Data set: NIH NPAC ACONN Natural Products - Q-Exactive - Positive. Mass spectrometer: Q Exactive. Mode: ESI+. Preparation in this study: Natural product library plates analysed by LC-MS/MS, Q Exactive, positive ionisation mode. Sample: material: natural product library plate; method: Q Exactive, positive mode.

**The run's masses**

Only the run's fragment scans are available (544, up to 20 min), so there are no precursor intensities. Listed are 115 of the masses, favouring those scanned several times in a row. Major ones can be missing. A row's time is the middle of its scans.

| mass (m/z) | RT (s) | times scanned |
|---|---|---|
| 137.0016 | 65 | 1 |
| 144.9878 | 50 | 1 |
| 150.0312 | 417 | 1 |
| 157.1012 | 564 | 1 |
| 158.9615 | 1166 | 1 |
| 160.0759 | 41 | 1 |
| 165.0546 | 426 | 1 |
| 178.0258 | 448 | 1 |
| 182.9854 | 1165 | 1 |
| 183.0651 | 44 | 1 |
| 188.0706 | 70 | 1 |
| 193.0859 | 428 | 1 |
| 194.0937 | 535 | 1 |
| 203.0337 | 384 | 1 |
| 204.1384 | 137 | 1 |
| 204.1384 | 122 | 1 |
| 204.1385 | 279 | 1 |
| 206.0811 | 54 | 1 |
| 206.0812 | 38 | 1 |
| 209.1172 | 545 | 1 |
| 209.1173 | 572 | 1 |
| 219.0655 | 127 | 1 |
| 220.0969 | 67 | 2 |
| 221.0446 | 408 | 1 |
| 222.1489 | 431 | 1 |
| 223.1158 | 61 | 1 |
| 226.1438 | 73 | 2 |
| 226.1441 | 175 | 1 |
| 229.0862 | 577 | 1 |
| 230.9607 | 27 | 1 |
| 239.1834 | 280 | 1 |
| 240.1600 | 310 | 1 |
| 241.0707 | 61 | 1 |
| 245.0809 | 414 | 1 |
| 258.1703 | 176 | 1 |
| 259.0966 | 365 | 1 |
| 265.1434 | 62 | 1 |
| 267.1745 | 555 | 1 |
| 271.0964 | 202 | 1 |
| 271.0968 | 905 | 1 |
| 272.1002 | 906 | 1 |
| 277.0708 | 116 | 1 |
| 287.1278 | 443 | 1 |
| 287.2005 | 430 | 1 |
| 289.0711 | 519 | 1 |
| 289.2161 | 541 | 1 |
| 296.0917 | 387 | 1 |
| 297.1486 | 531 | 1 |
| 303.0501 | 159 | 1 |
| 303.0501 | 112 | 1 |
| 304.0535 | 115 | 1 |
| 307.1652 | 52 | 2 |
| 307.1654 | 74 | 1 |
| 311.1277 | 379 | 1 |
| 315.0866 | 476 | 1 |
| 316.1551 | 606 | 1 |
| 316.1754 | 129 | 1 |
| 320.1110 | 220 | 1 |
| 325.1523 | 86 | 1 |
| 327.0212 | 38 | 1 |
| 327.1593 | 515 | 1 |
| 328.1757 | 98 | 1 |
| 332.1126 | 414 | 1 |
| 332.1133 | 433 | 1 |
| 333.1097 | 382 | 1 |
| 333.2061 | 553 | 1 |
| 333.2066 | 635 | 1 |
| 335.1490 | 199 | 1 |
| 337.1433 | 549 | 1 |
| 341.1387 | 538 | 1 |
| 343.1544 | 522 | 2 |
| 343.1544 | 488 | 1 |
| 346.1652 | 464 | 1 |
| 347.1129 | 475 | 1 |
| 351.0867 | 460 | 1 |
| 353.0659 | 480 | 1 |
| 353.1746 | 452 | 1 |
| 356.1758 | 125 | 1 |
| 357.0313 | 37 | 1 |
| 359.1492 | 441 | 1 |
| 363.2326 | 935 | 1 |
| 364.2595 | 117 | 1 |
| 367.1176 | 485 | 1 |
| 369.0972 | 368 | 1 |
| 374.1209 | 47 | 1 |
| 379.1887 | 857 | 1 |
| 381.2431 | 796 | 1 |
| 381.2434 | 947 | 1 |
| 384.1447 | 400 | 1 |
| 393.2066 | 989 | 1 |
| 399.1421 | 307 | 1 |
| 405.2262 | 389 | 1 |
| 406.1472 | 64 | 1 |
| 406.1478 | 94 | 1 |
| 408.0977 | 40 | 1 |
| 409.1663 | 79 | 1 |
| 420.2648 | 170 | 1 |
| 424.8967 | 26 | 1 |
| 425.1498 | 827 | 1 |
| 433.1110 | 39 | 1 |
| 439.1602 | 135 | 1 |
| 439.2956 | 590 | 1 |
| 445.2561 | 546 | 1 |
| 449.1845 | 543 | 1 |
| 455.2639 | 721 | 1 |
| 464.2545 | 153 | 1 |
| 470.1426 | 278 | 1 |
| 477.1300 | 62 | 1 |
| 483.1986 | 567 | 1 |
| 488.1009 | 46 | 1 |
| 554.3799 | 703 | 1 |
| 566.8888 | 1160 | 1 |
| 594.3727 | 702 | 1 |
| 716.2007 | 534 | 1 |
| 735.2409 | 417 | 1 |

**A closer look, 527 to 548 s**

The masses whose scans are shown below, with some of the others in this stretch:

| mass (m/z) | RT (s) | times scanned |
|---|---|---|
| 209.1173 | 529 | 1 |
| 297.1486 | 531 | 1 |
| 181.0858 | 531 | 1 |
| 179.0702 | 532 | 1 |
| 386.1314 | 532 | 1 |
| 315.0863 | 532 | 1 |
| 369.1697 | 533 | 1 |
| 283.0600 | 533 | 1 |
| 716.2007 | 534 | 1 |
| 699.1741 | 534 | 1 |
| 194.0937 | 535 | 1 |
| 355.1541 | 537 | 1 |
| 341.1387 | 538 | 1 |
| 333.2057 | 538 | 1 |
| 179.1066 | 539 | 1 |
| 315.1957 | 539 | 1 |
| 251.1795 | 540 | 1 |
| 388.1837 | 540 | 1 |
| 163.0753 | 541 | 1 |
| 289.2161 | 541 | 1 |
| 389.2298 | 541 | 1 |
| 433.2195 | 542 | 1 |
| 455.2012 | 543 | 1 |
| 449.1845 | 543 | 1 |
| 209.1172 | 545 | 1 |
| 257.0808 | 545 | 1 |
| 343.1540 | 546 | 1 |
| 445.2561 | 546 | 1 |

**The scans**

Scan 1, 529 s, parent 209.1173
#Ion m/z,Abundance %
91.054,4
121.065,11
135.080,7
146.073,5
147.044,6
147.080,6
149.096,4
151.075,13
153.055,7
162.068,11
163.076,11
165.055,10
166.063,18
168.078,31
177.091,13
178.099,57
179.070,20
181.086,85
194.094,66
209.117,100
Ion formula C12H17O3+; adduct and structure open. Estimated probability 1.00.
Peak formulas, by exact mass: m/z 91.054 C7H7+ (C5H10O3 lost) | m/z 121.065 C8H9O+ (C4H8O2 lost) | m/z 135.080 C9H11O+ (C3H6O2 lost) | m/z 147.044 C9H7O2+ | m/z 147.080 C10H11O+ (C2H6O2 lost) | m/z 149.096 C10H13O+ (C2H4O2 lost) | m/z 151.075 C9H11O2+ (C3H6O lost) | m/z 153.055 C8H9O3+ (C4H8 lost) | m/z 162.068 C10H10O2+• | m/z 163.076 C10H11O2+ (C2H6O lost) | m/z 165.055 C9H9O3+ (C3H8 lost) | m/z 166.063 C9H10O3+• | m/z 168.078 C9H12O3+• | m/z 177.091 C11H13O2+ (CH4O lost) | m/z 178.099 C11H14O2+• | m/z 179.070 C10H11O3+ (C2H6 lost) | m/z 181.086 C10H13O3+ (C2H4 lost) | m/z 194.094 C11H14O3+• | m/z 209.117 C12H17O3+ (precursor)

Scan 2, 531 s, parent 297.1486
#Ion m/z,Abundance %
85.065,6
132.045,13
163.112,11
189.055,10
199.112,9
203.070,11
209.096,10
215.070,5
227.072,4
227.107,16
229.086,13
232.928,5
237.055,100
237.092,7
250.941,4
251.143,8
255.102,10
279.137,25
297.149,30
Tentative composition C19H21O3+.

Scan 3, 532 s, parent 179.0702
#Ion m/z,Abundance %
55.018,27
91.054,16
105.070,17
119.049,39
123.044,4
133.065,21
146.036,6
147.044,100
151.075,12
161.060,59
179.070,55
Level 2: Coniferyl aldehyde | C10H10O3 | [M+H]+ | COc1cc(C=CC=O)ccc1O. Compound class: Phenols.
Peak formulas, by exact mass: m/z 55.018 C3H3O+ (C7H8O2 lost) | m/z 91.054 C7H7+ benzyl/tropylium | m/z 105.070 C8H9+ (C2H2O3 lost) | m/z 119.049 C8H7O+ (C2H4O2 lost) | m/z 123.044 C7H7O2+ (C3H4O lost) | m/z 133.065 C9H9O+ (CH2O2 lost) | m/z 147.044 C9H7O2+ coumaroyl acylium | m/z 151.075 C9H11O2+ (CO lost) | m/z 161.060 C10H9O2+ (H2O lost) | m/z 179.070 C10H11O3+ (precursor)

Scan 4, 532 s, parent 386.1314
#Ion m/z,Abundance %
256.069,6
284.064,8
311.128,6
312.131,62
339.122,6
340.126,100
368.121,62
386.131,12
Tentatively Sarafloxacin, O=C(O)c1cn(-c2ccc(F)cc2)c2cc(N3CCNCC3)c(F)cc2c1=O or a related isomer (C20H17F2N3O3, [M+H]+). Estimated probability 0.58.
Ranked candidates for C20H17F2N3O3 [M+H]+: 45% Sarafloxacin, O=C(O)c1cn(-c2ccc(F)cc2)c2cc(N3CCNCC3)c(F)cc2c1=O | 55% not listed
Peak formulas, by exact mass: m/z 284.064 C15H8F2N3O+ (C5H10O2 lost) | m/z 312.131 C18H16F2N3+ (C2H2O3 lost) | m/z 340.126 C19H16F2N3O+ (CH2O2 lost) | m/z 368.121 C20H16F2N3O2+ (H2O lost) | m/z 386.131 C20H18F2N3O3+ (precursor)

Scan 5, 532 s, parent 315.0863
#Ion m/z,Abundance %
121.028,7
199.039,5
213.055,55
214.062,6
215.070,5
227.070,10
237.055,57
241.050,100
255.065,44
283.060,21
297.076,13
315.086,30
Ion formula C17H15O6+; adduct and structure open. Estimated probability 1.00.
Peak formulas, by exact mass: m/z 121.028 C7H5O2+ (C10H10O4 lost) | m/z 199.039 C12H7O3+ (C5H8O3 lost) | m/z 213.055 C13H9O3+ (C4H6O3 lost) | m/z 215.070 C13H11O3+ (C4H4O3 lost) | m/z 227.070 C14H11O3+ (C3H4O3 lost) | m/z 237.055 C15H9O3+ (C2H6O3 lost) | m/z 241.050 C14H9O4+ (C3H6O2 lost) | m/z 255.065 C15H11O4+ (C2H4O2 lost) | m/z 283.060 C16H11O5+ (CH4O lost) | m/z 297.076 C17H13O5+ (H2O lost) | m/z 315.086 C17H15O6+ (precursor)

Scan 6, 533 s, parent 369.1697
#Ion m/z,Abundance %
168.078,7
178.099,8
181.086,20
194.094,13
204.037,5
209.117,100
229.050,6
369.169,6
Tentative composition C22H25O5+. Estimated probability 0.85.
Peak formulas, by exact mass: m/z 181.086 C10H13O3+ (C12H12O2 lost) | m/z 194.094 C11H14O3+• | m/z 209.117 C12H17O3+ (C10H8O2 lost) | m/z 229.050 C13H9O4+ (C9H16O lost) | m/z 369.169 C22H25O5+ (precursor)

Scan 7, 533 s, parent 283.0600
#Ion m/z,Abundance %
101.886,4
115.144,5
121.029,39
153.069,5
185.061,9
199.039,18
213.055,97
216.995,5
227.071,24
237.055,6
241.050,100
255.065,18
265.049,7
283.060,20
Ion formula C16H11O5+; adduct and structure open. Estimated probability 1.00.
Peak formulas, by exact mass: m/z 121.029 C7H5O2+ (C9H6O3 lost) | m/z 153.069 C12H9+ (C4H2O5 lost) | m/z 199.039 C12H7O3+ (C4H4O2 lost) | m/z 213.055 C13H9O3+ (C3H2O2 lost) | m/z 227.071 C14H11O3+ (C2O2 lost) | m/z 237.055 C15H9O3+ (CH2O2 lost) | m/z 241.050 C14H9O4+ (C2H2O lost) | m/z 255.065 C15H11O4+ (CO lost) | m/z 265.049 C16H9O4+ (H2O lost) | m/z 283.060 C16H11O5+ (precursor)

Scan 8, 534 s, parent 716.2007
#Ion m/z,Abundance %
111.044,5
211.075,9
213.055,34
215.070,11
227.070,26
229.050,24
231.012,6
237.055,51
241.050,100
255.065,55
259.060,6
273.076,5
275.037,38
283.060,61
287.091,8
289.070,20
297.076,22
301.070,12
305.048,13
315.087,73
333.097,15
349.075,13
[M+NH4]+ of C34H34O14S. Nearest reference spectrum BE-52440A, COC(=O)CC1CC2(SC34CC(CC(=O)OC)OC(C)C3(O)C(=O)c3c(O)cccc3C4=O)C(=O)c3cccc(O)c3C(=O)C2(O)C(C)O1; the fit is partial, so an isomer is as likely.
Peak formulas, by exact mass: m/z 111.044 C6H7O2+ | m/z 211.075 C14H11O2+ | m/z 213.055 C13H9O3+ | m/z 215.070 C13H11O3+ | m/z 227.070 C14H11O3+ | m/z 229.050 C13H9O4+ | m/z 231.012 C12H7O3S+ | m/z 237.055 C15H9O3+ | m/z 241.050 C14H9O4+ | m/z 255.065 C15H11O4+ | m/z 259.060 C14H11O5+ | m/z 273.076 C15H13O5+ | m/z 275.037 C14H11O4S+ | m/z 283.060 C16H11O5+ | m/z 287.091 C16H15O5+ | m/z 289.070 C15H13O6+ | m/z 297.076 C17H13O5+ | m/z 301.070 C16H13O6+ | m/z 305.048 C15H13O5S+ | m/z 315.087 C17H15O6+ | m/z 333.097 C17H17O7+

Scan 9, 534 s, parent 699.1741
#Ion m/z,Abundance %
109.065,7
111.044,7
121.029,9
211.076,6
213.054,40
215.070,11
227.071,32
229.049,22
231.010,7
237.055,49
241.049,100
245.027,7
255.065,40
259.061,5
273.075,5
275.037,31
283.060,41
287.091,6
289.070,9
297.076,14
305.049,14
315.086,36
Elutes with scan 8, and together they fit one molecule, C34H34O14S, as [M+NH4]+ there and [M+H]+ here. Going by this scan only: Likely COC(=O)CC1CC2(SC34CC(CC(=O)OC)OC(C)C3(O)C(=O)c3c(O)cccc3C4=O)C(=O)c3cccc(O)c3C(=O)C2(O)C(C)O1 (C34H34O14S, [M+H]+). Estimated probability 0.81. Class: Naphthopyrans.
Ranked candidates for C34H34O14S [M+H]+: 81% COC(=O)CC1CC2(SC34CC(CC(=O)OC)OC(C)C3(O)C(=O)c3c(O)cccc3C4=O)C(=O)c3cccc(O)c3C(=O)C2(O)C(C)O1 | 19% not listed
Peak formulas, by exact mass: m/z 109.065 C7H9O+ | m/z 111.044 C6H7O2+ | m/z 121.029 C7H5O2+ | m/z 213.054 C13H9O3+ | m/z 215.070 C13H11O3+ | m/z 227.071 C14H11O3+ | m/z 229.049 C13H9O4+ | m/z 231.010 C12H7O3S+ | m/z 237.055 C15H9O3+ | m/z 241.049 C14H9O4+ | m/z 245.027 C13H9O3S+ | m/z 255.065 C15H11O4+ | m/z 259.061 C14H11O5+ | m/z 273.075 C15H13O5+ | m/z 275.037 C14H11O4S+ | m/z 283.060 C16H11O5+ | m/z 287.091 C16H15O5+ | m/z 289.070 C15H13O6+ | m/z 297.076 C17H13O5+ | m/z 305.049 C15H13O5S+ | m/z 315.086 C17H15O6+

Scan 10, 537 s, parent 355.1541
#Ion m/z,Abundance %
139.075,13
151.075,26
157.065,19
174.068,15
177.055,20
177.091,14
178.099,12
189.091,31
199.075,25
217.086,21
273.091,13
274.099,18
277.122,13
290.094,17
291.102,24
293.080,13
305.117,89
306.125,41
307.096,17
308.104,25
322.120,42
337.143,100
Ion formula C21H23O5+; adduct and structure open. Estimated probability 1.00.
Peak formulas, by exact mass: m/z 139.075 C8H11O2+ | m/z 151.075 C9H11O2+ | m/z 157.065 C11H9O+ (C10H14O4 lost) | m/z 174.068 C11H10O2+• | m/z 177.055 C10H9O3+ (C11H14O2 lost) | m/z 177.091 C11H13O2+ (C10H10O3 lost) | m/z 178.099 C11H14O2+• | m/z 189.091 C12H13O2+ (C9H10O3 lost) | m/z 199.075 C13H11O2+ (C8H12O3 lost) | m/z 217.086 C13H13O3+ (C8H10O2 lost) | m/z 273.091 C19H13O2+ | m/z 274.099 C19H14O2+• | m/z 277.122 C19H17O2+ (C2H6O3 lost) | m/z 290.094 C19H14O3+• | m/z 291.102 C19H15O3+ | m/z 293.080 C18H13O4+ | m/z 305.117 C20H17O3+ | m/z 306.125 C20H18O3+• | m/z 307.096 C19H15O4+ | m/z 308.104 C19H16O4+• | m/z 322.120 C20H18O4+• | m/z 337.143 C21H21O4+ (H2O lost)

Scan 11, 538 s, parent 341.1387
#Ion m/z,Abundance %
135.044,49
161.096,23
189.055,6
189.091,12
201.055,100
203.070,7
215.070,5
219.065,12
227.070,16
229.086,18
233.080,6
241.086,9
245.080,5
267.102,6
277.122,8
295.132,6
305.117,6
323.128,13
Ion formula C20H21O5+; adduct and structure open. Estimated probability 0.99.
Peak formulas, by exact mass: m/z 135.044 C8H7O2+ | m/z 161.096 C11H13O+ (C9H8O4 lost) | m/z 189.055 C11H9O3+ (C9H12O2 lost) | m/z 189.091 C12H13O2+ (C8H8O3 lost) | m/z 201.055 C12H9O3+ (C8H12O2 lost) | m/z 203.070 C12H11O3+ (C8H10O2 lost) | m/z 215.070 C13H11O3+ (C7H10O2 lost) | m/z 219.065 C12H11O4+ (C8H10O lost) | m/z 227.070 C14H11O3+ (C6H10O2 lost) | m/z 229.086 C14H13O3+ (C6H8O2 lost) | m/z 233.080 C13H13O4+ (C7H8O lost) | m/z 241.086 C15H13O3+ (C5H8O2 lost) | m/z 245.080 C14H13O4+ (C6H8O lost) | m/z 267.102 C17H15O3+ (C3H6O2 lost) | m/z 277.122 C19H17O2+ (CH2O2 + H2O lost) | m/z 295.132 C19H19O3+ (CH2O2 lost) | m/z 305.117 C20H17O3+ (2 H2O lost) | m/z 323.128 C20H19O4+ (H2O lost)

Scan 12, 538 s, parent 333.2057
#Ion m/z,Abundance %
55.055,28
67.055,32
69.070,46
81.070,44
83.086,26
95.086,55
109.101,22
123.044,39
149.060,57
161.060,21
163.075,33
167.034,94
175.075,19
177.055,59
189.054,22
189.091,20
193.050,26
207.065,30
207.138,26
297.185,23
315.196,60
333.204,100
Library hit: 6,8-dihydroxy-3-(10-hydroxyundecyl)-3,4-dihydroisochromen-1-one; C20H30O5; [M+H-H2O]+; CC(O)CCCCCCCCCC1Cc2cc(O)cc(O)c2C(=O)O1. The spectrum does not place double bonds or branches.
Peak formulas, by exact mass: m/z 55.055 C4H7+ | m/z 67.055 C5H7+ | m/z 69.070 C5H9+ | m/z 81.070 C6H9+ | m/z 83.086 C6H11+ | m/z 95.086 C7H11+ | m/z 109.101 C8H13+ | m/z 123.044 C7H7O2+ | m/z 149.060 C9H9O2+ (C11H20O2 lost) | m/z 161.060 C10H9O2+ (C10H20O2 lost) | m/z 163.075 C10H11O2+ (C10H18O2 lost) | m/z 167.034 C8H7O4+ (C12H22 lost) | m/z 175.075 C11H11O2+ (C9H18O2 lost) | m/z 177.055 C10H9O3+ (C10H20O lost) | m/z 189.054 C11H9O3+ (C9H20O lost) | m/z 189.091 C12H13O2+ (C8H16O2 lost) | m/z 193.050 C10H9O4+ (C10H20 lost) | m/z 207.065 C11H11O4+ (C9H18 lost) | m/z 297.185 C20H25O2+ (2 H2O lost) | m/z 315.196 C20H27O3+ (H2O lost) | m/z 333.204 C20H29O4+ (precursor)

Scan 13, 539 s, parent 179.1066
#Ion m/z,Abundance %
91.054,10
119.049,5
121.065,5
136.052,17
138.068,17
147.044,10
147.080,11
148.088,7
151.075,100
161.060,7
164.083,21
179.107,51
Ion C11H15O2+, likely [M+H]+ of C11H14O2; structure open. Estimated probability 0.74. Class: Benzene and substituted derivatives.
Ranked candidates for C11H14O2 [M+H]+: 28% Methyl isoeugenol, CC=Cc1ccc(OC)c(OC)c1 | 72% not listed
Peak formulas, by exact mass: m/z 91.054 C7H7+ (C4H8O2 lost) | m/z 119.049 C8H7O+ (C3H8O lost) | m/z 121.065 C8H9O+ (C3H6O lost) | m/z 136.052 C8H8O2+• | m/z 138.068 C8H10O2+• | m/z 147.080 C10H11O+ (CH4O lost) | m/z 151.075 C9H11O2+ (C2H4 lost) | m/z 164.083 C10H12O2+• | m/z 179.107 C11H15O2+ (precursor)

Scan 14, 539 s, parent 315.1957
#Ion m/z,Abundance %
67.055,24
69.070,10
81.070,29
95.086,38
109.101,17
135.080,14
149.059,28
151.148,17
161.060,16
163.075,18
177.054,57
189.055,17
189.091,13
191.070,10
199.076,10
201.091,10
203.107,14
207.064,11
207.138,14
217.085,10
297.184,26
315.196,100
Elutes with scan 12, and the two masses fit one molecule, C20H30O5, as [M+H-H2O]+ there and [M+H-2H2O]+ here. So this ion is probably C20H27O3+.
Peak formulas, by exact mass: m/z 67.055 C5H7+ | m/z 69.070 C5H9+ | m/z 81.070 C6H9+ | m/z 95.086 C7H11+ | m/z 109.101 C8H13+ | m/z 135.080 C9H11O+ (C11H16O2 lost) | m/z 149.059 C9H9O2+ (C11H18O lost) | m/z 151.148 C11H19+ (C9H8O3 lost) | m/z 161.060 C10H9O2+ (C10H18O lost) | m/z 163.075 C10H11O2+ (C10H16O lost) | m/z 177.054 C10H9O3+ (C10H18 lost) | m/z 189.055 C11H9O3+ (C9H18 lost) | m/z 189.091 C12H13O2+ (C8H14O lost) | m/z 191.070 C11H11O3+ (C9H16 lost) | m/z 199.076 C13H11O2+ (C7H16O lost) | m/z 201.091 C13H13O2+ (C7H14O lost) | m/z 203.107 C13H15O2+ (C7H12O lost) | m/z 207.138 C13H19O2+ (C7H8O lost) | m/z 217.085 C13H13O3+ (C7H14 lost) | m/z 297.184 C20H25O2+ (H2O lost) | m/z 315.196 C20H27O3+ (precursor)

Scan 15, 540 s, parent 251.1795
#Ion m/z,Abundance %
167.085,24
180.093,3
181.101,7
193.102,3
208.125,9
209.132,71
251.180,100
Ion formula C19H23+; adduct and structure open. Estimated probability 1.00.
Peak formulas, by exact mass: m/z 167.085 C13H11+ (C6H12 lost) | m/z 181.101 C14H13+ (C5H10 lost) | m/z 193.102 C15H13+ (C4H10 lost) | m/z 208.125 C16H16+• | m/z 209.132 C16H17+ (C3H6 lost) | m/z 251.180 C19H23+ (precursor)

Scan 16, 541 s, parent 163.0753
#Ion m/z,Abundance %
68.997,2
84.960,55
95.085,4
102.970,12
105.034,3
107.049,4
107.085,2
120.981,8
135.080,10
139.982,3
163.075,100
Tentative composition C10H11O2+. This scan alone may not settle the call.

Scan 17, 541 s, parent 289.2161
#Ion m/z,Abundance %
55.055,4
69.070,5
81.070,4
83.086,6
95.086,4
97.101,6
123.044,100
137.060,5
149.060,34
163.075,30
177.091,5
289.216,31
Ion formula C19H29O2+; adduct and structure open. Estimated probability 1.00.
Peak formulas, by exact mass: m/z 55.055 C4H7+ | m/z 69.070 C5H9+ | m/z 81.070 C6H9+ | m/z 83.086 C6H11+ | m/z 95.086 C7H11+ (C12H18O2 lost) | m/z 97.101 C7H13+ (C12H16O2 lost) | m/z 123.044 C7H7O2+ (C12H22 lost) | m/z 137.060 C8H9O2+ (C11H20 lost) | m/z 149.060 C9H9O2+ (C10H20 lost) | m/z 163.075 C10H11O2+ (C9H18 lost) | m/z 177.091 C11H13O2+ (C8H16 lost) | m/z 289.216 C19H29O2+ (precursor)

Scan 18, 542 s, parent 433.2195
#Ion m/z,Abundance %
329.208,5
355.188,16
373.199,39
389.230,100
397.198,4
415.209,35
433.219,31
Tentatively CC(=O)OC(CCCCCCCCCC(C)O)Cc1cc(O)cc(O)c1C(=O)O or a related isomer (C22H34O7, [M+Na]+). Estimated probability 0.62.
Ranked candidates for C22H34O7 [M+Na]+: 25% CC(=O)OC(CCCCCCCCCC(C)O)Cc1cc(O)cc(O)c1C(=O)O | 75% not listed
Peak formulas, by exact mass: m/z 329.208 C19H30NaO3+ (C3H4O4 lost) | m/z 355.188 C20H28NaO4+ (C2H6O3 lost) | m/z 373.199 C20H30NaO5+ (C2H4O2 lost) | m/z 389.230 C21H34NaO5+ (CO2 lost) | m/z 415.209 C22H32NaO6+ (H2O lost) | m/z 433.219 C22H34NaO7+ (precursor)

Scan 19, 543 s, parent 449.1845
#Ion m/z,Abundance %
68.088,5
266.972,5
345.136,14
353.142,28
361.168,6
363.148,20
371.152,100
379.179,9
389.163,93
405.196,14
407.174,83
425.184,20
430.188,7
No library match. Ranked ion formulas (unconfirmed): C20H33O9S+ 0.46. Losses from the precursor: C2H2O to 407.174, C2H4O2 to 389.163.

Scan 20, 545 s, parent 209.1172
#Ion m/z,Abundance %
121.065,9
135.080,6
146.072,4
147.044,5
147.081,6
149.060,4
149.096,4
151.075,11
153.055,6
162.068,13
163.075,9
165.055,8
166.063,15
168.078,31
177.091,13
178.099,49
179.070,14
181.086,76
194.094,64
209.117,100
Ion formula C12H17O3+; adduct and structure open. Estimated probability 1.00.
Ranked candidates: 6% alpha-Asarone, CC=Cc1cc(OC)c(OC)cc1OC as [M+H]+ | 6% Isoelemicin, CC=Cc1cc(OC)c(OC)c(OC)c1 as [M+H]+ | 3% 1-(3,4,5-trimethoxyphenyl)propan-2-ol, COc1cc(CC(C)O)cc(OC)c1OC as [M+H-H2O]+ (in silico) | 85% not listed
Peak formulas, by exact mass: m/z 121.065 C8H9O+ (C4H8O2 lost) | m/z 135.080 C9H11O+ (C3H6O2 lost) | m/z 147.044 C9H7O2+ | m/z 147.081 C10H11O+ (C2H6O2 lost) | m/z 149.060 C9H9O2+ (C3H8O lost) | m/z 149.096 C10H13O+ (C2H4O2 lost) | m/z 151.075 C9H11O2+ (C3H6O lost) | m/z 153.055 C8H9O3+ (C4H8 lost) | m/z 162.068 C10H10O2+• | m/z 163.075 C10H11O2+ (C2H6O lost) | m/z 165.055 C9H9O3+ (C3H8 lost) | m/z 166.063 C9H10O3+• | m/z 168.078 C9H12O3+• | m/z 177.091 C11H13O2+ (CH4O lost) | m/z 178.099 C11H14O2+• | m/z 179.070 C10H11O3+ (C2H6 lost) | m/z 181.086 C10H13O3+ (C2H4 lost) | m/z 194.094 C11H14O3+• | m/z 209.117 C12H17O3+ (precursor)

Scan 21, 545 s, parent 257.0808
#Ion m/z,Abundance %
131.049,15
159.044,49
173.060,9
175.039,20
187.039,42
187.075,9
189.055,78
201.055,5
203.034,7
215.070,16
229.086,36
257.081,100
Level 3: related to the [M+H-H2O]+ ion of Micromarin F, COc1ccc2ccc(=O)oc2c1CC=C(C)CO, with +O -H2 (+13.9793 Da). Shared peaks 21, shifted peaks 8. That gives C15H13O4+. Treat the relationship as a lead only.
Peak formulas, by exact mass: m/z 131.049 C9H7O+ (C6H6O3 lost) | m/z 159.044 C10H7O2+ (C5H6O2 lost) | m/z 173.060 C11H9O2+ (C4H4O2 lost) | m/z 175.039 C10H7O3+ (C5H6O lost) | m/z 187.039 C11H7O3+ (C4H6O lost) | m/z 187.075 C12H11O2+ (C3H2O2 lost) | m/z 189.055 C11H9O3+ (C4H4O lost) | m/z 201.055 C12H9O3+ (C3H4O lost) | m/z 203.034 C11H7O4+ (C4H6 lost) | m/z 215.070 C13H11O3+ (C2H2O lost) | m/z 229.086 C14H13O3+ (CO lost) | m/z 257.081 C15H13O4+ (precursor)

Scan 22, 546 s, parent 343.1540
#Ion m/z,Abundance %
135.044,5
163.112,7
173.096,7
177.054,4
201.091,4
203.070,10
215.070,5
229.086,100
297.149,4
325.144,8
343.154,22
Ion C20H23O5+, likely [M+H]+ of C20H22O5; structure open. Estimated probability 0.76.
Ranked candidates for C20H22O5 [M+H]+: 10% C=CC(C)(CC1CC(C)C(=O)O1)c1c(O)c2c(C)cccc2oc1=O | 90% not listed
Peak formulas, by exact mass: m/z 135.044 C8H7O2+ | m/z 163.112 C11H15O+ (C9H8O4 lost) | m/z 173.096 C12H13O+ (C8H10O4 lost) | m/z 177.054 C10H9O3+ (C10H14O2 lost) | m/z 201.091 C13H13O2+ (C7H10O3 lost) | m/z 203.070 C12H11O3+ (C8H12O2 lost) | m/z 215.070 C13H11O3+ (C7H12O2 lost) | m/z 229.086 C14H13O3+ (C6H10O2 lost) | m/z 297.149 C19H21O3+ (CH2O2 lost) | m/z 325.144 C20H21O4+ (H2O lost) | m/z 343.154 C20H23O5+ (precursor)

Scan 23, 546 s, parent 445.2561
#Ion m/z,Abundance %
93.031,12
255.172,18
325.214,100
Tentative composition C24H38NaO6+. Estimated probability 0.78.
Peak formulas, by exact mass: m/z 93.031 C4H6NaO+ | m/z 255.172 C16H24NaO+ (C8H14O5 lost) | m/z 325.214 C20H30NaO2+ (C4H8O4 lost)

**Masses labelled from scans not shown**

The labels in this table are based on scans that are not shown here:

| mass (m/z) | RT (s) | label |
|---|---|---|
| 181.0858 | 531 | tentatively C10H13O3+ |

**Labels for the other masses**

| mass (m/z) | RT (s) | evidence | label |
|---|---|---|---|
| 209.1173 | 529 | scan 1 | C12H17O3+ |
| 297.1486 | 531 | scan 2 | tentatively C19H21O3+ |
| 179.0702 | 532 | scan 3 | putatively Coniferyl aldehyde, C10H10O3 [M+H]+ |
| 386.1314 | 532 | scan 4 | tentatively Sarafloxacin or an isomer, C20H17F2N3O3 [M+H]+ |
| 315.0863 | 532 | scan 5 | C17H15O6+ |
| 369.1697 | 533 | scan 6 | tentatively C22H25O5+ |
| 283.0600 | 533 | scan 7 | C16H11O5+ |
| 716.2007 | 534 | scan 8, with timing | tentatively BE-52440A or an isomer, C34H34O14S [M+NH4]+, though it may just be [M+NH4]+ of the molecule that gives 699.1741 (C34H34O14S) |
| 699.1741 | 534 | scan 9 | likely COC(=O)CC1CC2(SC34CC(CC(=O)OC)OC(C)C3(O)C(=O)c3c(O)cccc3C4=O)C(=O)c3cccc(O)c3C(=O)C2(O)C(C)O1, C34H34O14S [M+H]+ |
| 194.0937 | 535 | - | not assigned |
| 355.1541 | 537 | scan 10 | C21H23O5+ |
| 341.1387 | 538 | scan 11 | C20H21O5+ |
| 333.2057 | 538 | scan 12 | putatively 6,8-dihydroxy-3-(10-hydroxyundecyl)-3,4-dihydroisochromen-1-one or an isomer, C20H30O5 [M+H-H2O]+ |
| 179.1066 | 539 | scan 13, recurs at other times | probably C11H14O2 [M+H]+ (perhaps background, or a peak's tail) |
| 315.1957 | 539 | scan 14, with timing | probably [M+H-2H2O]+ of the molecule that gives 333.2057 (C20H30O5) |
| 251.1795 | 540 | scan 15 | C19H23+ |
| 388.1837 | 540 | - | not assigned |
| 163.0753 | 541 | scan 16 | tentatively C10H11O2+ |
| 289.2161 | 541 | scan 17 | C19H29O2+ |
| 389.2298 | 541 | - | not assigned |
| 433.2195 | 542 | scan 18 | tentatively CC(=O)OC(CCCCCCCCCC(C)O)Cc1cc(O)cc(O)c1C(=O)O or an isomer, C22H34O7 [M+Na]+ |
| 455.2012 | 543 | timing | probably [M+2Na-H]+ of the molecule that gives 433.2195 (C22H34O7) |
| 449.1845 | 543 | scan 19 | not assigned |
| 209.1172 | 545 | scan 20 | C12H17O3+ |
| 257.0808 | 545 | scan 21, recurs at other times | C15H13O4+ (perhaps background, or a peak's tail) |
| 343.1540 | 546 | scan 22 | probably C20H22O5 [M+H]+ |
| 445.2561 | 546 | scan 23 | tentatively C24H38NaO6+ |

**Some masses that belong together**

- At 538 s, 2 masses probably come from one molecule, putatively 6,8-dihydroxy-3-(10-hydroxyundecyl)-3,4-dihydroisochromen-1-one or an isomer (C20H30O5): 333.2057 [M+H-H2O]+ and 315.1957 [M+H-2H2O]+.
- At 542 s, 2 masses probably come from one molecule, tentatively CC(=O)OC(CCCCCCCCCC(C)O)Cc1cc(O)cc(O)c1C(=O)O or an isomer (C22H34O7): 433.2195 [M+Na]+ and 455.2012 [M+2Na-H]+.